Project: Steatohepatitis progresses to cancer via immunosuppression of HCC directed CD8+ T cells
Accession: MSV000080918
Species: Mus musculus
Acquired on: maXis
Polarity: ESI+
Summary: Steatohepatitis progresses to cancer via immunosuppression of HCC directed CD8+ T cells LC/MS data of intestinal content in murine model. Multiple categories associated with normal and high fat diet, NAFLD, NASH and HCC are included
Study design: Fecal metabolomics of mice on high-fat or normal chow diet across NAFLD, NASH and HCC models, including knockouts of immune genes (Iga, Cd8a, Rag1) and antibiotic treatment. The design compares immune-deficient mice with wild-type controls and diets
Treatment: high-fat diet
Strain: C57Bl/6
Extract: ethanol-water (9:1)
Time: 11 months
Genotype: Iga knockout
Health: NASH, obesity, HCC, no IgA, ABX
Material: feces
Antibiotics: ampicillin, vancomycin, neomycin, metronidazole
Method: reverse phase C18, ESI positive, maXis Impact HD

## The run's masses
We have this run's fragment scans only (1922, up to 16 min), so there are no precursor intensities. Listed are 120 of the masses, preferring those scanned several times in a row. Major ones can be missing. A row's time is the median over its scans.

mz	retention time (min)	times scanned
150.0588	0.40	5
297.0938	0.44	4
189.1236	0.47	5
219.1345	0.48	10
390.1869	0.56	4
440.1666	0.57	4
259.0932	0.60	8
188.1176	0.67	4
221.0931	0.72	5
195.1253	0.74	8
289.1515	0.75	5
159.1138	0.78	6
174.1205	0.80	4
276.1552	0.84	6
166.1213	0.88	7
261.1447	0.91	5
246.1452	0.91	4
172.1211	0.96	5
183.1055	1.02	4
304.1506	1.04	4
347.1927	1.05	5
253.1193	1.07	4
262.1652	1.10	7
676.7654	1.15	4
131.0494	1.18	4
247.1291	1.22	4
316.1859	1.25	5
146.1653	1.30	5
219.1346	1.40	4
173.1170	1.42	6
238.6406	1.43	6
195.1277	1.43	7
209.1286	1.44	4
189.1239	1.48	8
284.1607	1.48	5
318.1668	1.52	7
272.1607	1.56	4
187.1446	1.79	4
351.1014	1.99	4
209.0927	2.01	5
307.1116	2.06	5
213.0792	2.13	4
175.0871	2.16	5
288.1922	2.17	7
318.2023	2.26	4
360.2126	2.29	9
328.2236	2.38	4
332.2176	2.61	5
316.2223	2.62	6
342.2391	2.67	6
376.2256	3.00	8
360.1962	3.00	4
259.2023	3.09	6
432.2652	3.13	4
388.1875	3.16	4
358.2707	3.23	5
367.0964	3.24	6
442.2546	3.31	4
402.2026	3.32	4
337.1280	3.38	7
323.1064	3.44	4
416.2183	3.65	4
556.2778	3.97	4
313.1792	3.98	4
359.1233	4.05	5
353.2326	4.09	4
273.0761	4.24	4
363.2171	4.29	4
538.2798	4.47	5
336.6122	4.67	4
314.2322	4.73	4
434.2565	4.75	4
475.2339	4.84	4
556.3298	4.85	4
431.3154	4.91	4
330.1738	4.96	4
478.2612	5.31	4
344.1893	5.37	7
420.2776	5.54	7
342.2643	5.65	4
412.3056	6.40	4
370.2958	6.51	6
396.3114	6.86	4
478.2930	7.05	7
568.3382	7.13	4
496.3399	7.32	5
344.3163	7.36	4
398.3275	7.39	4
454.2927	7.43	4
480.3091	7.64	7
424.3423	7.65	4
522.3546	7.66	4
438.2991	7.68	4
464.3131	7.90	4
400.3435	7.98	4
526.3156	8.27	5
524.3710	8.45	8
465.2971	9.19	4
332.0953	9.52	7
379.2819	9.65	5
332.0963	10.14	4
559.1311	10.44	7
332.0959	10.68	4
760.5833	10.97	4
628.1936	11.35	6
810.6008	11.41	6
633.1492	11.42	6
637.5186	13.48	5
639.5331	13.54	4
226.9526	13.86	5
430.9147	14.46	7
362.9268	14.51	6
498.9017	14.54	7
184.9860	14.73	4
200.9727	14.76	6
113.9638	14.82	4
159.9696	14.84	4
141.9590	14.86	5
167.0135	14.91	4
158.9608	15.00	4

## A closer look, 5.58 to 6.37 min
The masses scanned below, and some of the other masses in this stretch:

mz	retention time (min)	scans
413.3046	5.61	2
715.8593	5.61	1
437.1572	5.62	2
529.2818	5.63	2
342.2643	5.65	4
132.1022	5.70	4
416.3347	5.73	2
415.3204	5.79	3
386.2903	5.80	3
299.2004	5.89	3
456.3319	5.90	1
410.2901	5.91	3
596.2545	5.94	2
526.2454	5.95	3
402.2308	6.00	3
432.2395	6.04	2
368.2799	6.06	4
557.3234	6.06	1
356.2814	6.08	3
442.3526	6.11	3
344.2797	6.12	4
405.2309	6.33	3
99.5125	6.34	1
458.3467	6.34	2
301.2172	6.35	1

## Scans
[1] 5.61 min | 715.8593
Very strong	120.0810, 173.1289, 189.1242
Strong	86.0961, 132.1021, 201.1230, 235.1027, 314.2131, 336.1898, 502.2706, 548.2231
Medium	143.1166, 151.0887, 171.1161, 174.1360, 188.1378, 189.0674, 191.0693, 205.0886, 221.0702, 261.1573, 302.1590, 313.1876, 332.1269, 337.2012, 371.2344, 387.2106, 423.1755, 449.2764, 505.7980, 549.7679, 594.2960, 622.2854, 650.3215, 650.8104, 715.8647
By mass alone: 120.0810 C8H10N+, 86.0961 C5H12N+. Possible markers: 120.0810 (phenylalanine immonium), 86.0961 (leucine or isoleucine immonium).

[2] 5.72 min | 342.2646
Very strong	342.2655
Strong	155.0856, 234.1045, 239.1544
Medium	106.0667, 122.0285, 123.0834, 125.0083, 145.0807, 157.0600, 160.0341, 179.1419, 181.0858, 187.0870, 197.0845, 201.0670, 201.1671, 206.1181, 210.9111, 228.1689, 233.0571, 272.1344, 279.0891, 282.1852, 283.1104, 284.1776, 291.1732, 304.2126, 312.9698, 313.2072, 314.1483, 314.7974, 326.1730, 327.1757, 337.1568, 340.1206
Ion formula probably C19H36NO4+. This scan alone may not settle the call. Much of the strong signal is not assigned to this ion.

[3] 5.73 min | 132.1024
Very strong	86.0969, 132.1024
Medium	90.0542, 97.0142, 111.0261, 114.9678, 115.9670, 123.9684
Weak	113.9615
[M+H]+ of C6H13NO2; a weak lead is Leucine, CC(C)CC(N)C(=O)O or something close to it. Estimated probability 0.62.
Annotated peaks: 86.0969 C5H12N+ loss of CH2O2; 90.0542 C3H8NO2+ loss of C3H6; 132.1024 C6H14NO2+ (precursor)

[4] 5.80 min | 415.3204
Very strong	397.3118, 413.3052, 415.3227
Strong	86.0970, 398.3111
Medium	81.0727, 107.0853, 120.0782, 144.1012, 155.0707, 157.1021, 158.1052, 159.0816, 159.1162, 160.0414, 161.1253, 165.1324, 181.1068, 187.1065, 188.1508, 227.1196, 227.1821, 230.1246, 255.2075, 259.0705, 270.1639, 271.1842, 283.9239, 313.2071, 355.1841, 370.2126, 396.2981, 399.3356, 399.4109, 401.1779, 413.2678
Mass differences fit H2O to 397.3118. By mass alone: 86.0970 C5H12N+. Possible markers: 86.0970 (leucine or isoleucine immonium).

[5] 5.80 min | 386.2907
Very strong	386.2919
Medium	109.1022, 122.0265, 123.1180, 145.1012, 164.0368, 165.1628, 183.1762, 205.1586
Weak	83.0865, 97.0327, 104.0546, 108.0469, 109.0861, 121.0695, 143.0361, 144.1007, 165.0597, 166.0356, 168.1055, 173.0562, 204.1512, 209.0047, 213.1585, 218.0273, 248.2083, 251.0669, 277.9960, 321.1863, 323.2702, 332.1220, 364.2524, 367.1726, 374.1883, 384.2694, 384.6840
Ion formula probably C21H40NO5+. This scan alone may not settle the call.

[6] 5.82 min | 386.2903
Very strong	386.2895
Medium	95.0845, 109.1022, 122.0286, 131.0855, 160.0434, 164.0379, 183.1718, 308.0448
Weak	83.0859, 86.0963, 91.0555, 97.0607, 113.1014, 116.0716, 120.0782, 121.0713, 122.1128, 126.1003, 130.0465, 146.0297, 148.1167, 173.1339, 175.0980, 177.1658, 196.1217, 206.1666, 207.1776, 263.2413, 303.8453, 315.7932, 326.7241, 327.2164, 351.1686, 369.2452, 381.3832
Ion formula probably C21H40NO5+. This scan alone may not settle the call.

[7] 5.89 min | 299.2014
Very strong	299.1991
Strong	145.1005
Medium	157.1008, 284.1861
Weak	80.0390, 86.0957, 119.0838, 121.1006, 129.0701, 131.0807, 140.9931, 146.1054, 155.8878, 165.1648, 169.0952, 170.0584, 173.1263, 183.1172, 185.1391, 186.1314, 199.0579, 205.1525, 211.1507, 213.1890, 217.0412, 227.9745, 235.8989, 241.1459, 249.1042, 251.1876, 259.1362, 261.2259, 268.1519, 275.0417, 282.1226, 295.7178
By mass alone: 165.1648 C12H21+, 129.0701 C10H9+, 86.0957 C5H12N+. Possible markers: 86.0957 (leucine or isoleucine immonium).

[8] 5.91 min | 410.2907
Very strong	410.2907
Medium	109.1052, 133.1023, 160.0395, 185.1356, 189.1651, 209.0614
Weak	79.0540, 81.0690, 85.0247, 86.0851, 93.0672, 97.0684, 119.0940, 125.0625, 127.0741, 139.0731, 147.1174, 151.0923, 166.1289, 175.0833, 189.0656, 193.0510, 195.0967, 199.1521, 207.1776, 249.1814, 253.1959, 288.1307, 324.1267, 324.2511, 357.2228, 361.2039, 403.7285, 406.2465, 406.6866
Ion formula probably C23H40NO5+. This scan alone may not settle the call.

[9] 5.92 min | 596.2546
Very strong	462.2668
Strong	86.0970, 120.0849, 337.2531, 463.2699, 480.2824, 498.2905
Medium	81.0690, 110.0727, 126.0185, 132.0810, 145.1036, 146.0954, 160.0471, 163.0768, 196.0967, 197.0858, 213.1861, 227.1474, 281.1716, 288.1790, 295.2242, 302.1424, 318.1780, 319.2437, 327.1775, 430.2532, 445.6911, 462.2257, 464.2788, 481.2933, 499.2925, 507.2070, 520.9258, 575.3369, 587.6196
Ion formula probably C26H46NO10S2+. Estimated probability 0.83.
Annotated peaks: 81.0690 C6H9+; 86.0970 C5H12N+; 120.0849 C5H14NS+; 126.0185 C5H4NO3+; 132.0810 C9H10N+; 145.1036 C8H17S+; 146.0954 C10H12N+; 163.0768 C10H11O2+; 196.0967 C10H14NO3+; 197.0858 C7H17O4S+; 213.1861 C13H25O2+; 227.1474 C13H23OS+; 281.1716 C16H25O4+; 295.2242 C18H31O3+; 498.2905 C26H44NO6S+ loss of H2O4S; 507.2070 C23H39O8S2+ loss of C3H7NO2
Possible structures for C26H45NO10S2 [M+H]+ (probability): 3-Sulfocholyltaurine, CC(CCC(=O)NCCS(=O)(=O)O)C1CCC2C3C(O)CC4CC(OS(=O)(=O)O)CCC4(C)C3CC(O)C12C (0.20); CC(CCC(=O)NCCS(=O)(=O)O)C1CCC2C3C(OS(=O)(=O)O)CC4CC(O)CCC4(C)C3CC(O)C12C (0.08); CC(CCC(=O)NCCS(=O)(=O)O)C1CCC2C3C(OS(=O)(=O)O)C(O)C4CC(O)CCC4(C)C3CCC12C (0.04); something else (0.68)

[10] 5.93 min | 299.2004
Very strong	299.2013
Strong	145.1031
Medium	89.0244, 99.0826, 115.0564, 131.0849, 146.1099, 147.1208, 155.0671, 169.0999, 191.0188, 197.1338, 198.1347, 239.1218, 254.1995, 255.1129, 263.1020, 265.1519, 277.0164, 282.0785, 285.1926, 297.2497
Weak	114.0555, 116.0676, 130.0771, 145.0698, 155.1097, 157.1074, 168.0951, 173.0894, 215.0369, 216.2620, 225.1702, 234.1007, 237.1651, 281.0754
Ion formula probably C20H27O2+.

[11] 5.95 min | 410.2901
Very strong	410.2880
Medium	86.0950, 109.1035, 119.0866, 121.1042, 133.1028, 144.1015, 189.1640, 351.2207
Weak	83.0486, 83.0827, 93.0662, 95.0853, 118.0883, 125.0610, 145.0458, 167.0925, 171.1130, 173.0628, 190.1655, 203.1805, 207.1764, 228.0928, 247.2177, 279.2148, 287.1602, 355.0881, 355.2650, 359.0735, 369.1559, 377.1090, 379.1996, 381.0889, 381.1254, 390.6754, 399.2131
Ion formula probably C23H40NO5+.

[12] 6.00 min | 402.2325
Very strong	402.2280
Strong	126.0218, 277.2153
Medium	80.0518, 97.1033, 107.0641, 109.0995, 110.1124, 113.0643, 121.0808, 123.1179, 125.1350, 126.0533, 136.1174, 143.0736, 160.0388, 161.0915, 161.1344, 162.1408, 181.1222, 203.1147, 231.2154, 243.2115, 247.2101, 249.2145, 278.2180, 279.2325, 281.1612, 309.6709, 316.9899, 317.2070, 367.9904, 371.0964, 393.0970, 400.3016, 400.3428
C20H36NO5S+; most likely C20H35NO5S as [M+H]+. No structure assigned. This scan alone may not settle the call. Estimated probability 0.71.
Annotated peaks: 109.0995 C8H13+; 123.1179 C9H15+; 126.0218 C2H8NO3S+; 126.0533 C6H8NO2+; 160.0388 C9H6NO2+; 161.1344 C9H21S+; 181.1222 C11H17O2+; 231.2154 C14H31S+ loss of C6H5NO5; 247.2101 C14H31OS+ loss of C6H5NO4; 277.2153 C18H29O2+ loss of C2H7NO3S; 279.2325 C18H31O2+ loss of C2H5NO3S; 402.2280 C20H36NO5S+ (precursor)

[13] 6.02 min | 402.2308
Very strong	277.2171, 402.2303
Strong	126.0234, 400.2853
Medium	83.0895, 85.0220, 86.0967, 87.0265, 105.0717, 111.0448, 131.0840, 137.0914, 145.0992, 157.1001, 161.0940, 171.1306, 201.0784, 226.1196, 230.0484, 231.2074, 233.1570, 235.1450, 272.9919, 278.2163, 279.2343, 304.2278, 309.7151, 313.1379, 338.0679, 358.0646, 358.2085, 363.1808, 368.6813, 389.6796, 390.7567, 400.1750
C20H36NO5S+; most likely C20H35NO5S as [M+H]+. No structure assigned. This scan alone may not settle the call. Estimated probability 0.71.
Annotated peaks: 86.0967 C5H12N+; 87.0265 C4H7S+; 105.0717 C5H13S+; 111.0448 C6H7O2+; 126.0234 C2H8NO3S+; 131.0840 C10H11+; 157.1001 C12H13+; 230.0484 C9H12NO4S+ loss of C11H24O; 233.1570 C12H25O2S+ loss of C8H11NO3; 278.2163 C14H32NO2S+ loss of C6H4O3; 279.2343 C18H31O2+ loss of C2H5NO3S; 402.2303 C20H36NO5S+ (precursor)

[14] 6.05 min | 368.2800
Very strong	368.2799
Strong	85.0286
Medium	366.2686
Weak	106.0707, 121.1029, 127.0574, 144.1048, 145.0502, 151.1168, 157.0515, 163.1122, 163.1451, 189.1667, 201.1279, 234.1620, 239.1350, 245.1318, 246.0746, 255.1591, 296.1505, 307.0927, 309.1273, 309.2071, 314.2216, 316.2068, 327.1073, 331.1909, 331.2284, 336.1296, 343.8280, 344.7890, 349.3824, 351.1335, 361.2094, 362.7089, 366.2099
Ion formula probably C21H38NO4+. Estimated probability 0.80. Likely class: Fatty Acyls.
Annotated peaks: 85.0286 C4H5O2+; 121.1029 C9H13+; 145.0502 C6H9O4+; 163.1122 C11H15O+; 201.1279 C14H17O+; 255.1591 C14H23O4+ loss of C7H15N; 309.2071 C18H29O4+ loss of C3H9N; 368.2799 C21H38NO4+ (precursor)

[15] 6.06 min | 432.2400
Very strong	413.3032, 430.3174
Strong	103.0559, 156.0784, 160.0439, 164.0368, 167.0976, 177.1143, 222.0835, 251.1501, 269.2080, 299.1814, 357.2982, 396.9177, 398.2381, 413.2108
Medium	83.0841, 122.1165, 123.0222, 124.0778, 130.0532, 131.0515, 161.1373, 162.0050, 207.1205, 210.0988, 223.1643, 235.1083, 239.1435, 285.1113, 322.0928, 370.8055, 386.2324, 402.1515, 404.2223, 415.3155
The ion is C21H38NO6S+. This scan alone may not settle the call.

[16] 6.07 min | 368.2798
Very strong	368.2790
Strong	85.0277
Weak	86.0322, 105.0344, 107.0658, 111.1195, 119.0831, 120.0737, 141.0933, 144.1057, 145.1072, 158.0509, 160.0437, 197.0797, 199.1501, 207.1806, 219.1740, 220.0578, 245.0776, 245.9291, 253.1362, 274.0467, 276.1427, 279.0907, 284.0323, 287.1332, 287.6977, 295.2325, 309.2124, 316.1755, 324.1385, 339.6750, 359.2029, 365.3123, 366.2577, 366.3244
Ion formula probably C21H38NO4+. Estimated probability 0.66. Likely class: Fatty Acyls.
Annotated peaks: 85.0277 C4H5O2+; 105.0344 C7H5O+; 197.0797 C10H13O4+ loss of C11H25N; 199.1501 C15H19+; 219.1740 C15H23O+ loss of C6H15NO3; 368.2790 C21H38NO4+ (precursor)

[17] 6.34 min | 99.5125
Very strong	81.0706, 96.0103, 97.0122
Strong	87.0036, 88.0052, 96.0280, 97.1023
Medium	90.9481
Not annotated.

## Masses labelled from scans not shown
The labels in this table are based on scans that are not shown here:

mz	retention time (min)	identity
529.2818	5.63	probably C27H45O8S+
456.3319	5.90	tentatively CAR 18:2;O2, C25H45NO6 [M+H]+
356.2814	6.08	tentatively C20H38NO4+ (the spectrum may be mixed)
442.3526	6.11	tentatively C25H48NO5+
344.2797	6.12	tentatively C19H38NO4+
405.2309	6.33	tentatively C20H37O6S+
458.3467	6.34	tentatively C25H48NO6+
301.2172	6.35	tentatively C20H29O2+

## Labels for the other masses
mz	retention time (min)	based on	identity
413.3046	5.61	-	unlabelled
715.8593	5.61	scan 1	unlabelled
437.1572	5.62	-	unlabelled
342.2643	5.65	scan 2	tentatively C19H36NO4+ (the spectrum may be mixed)
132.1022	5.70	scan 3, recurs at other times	tentatively Leucine or an isomer, C6H13NO2 [M+H]+ (perhaps background, or a peak's tail)
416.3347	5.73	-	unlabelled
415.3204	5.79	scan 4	unlabelled
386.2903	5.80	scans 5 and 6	tentatively C21H40NO5+
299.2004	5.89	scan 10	tentatively C20H27O2+
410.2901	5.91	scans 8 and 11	tentatively C23H40NO5+
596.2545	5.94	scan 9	tentatively C26H46NO10S2+
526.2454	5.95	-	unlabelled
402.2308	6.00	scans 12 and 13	probably C20H35NO5S [M+H]+
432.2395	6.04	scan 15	probably C21H38NO6S+
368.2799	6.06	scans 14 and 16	tentatively C21H38NO4+
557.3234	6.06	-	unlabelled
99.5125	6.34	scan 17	unlabelled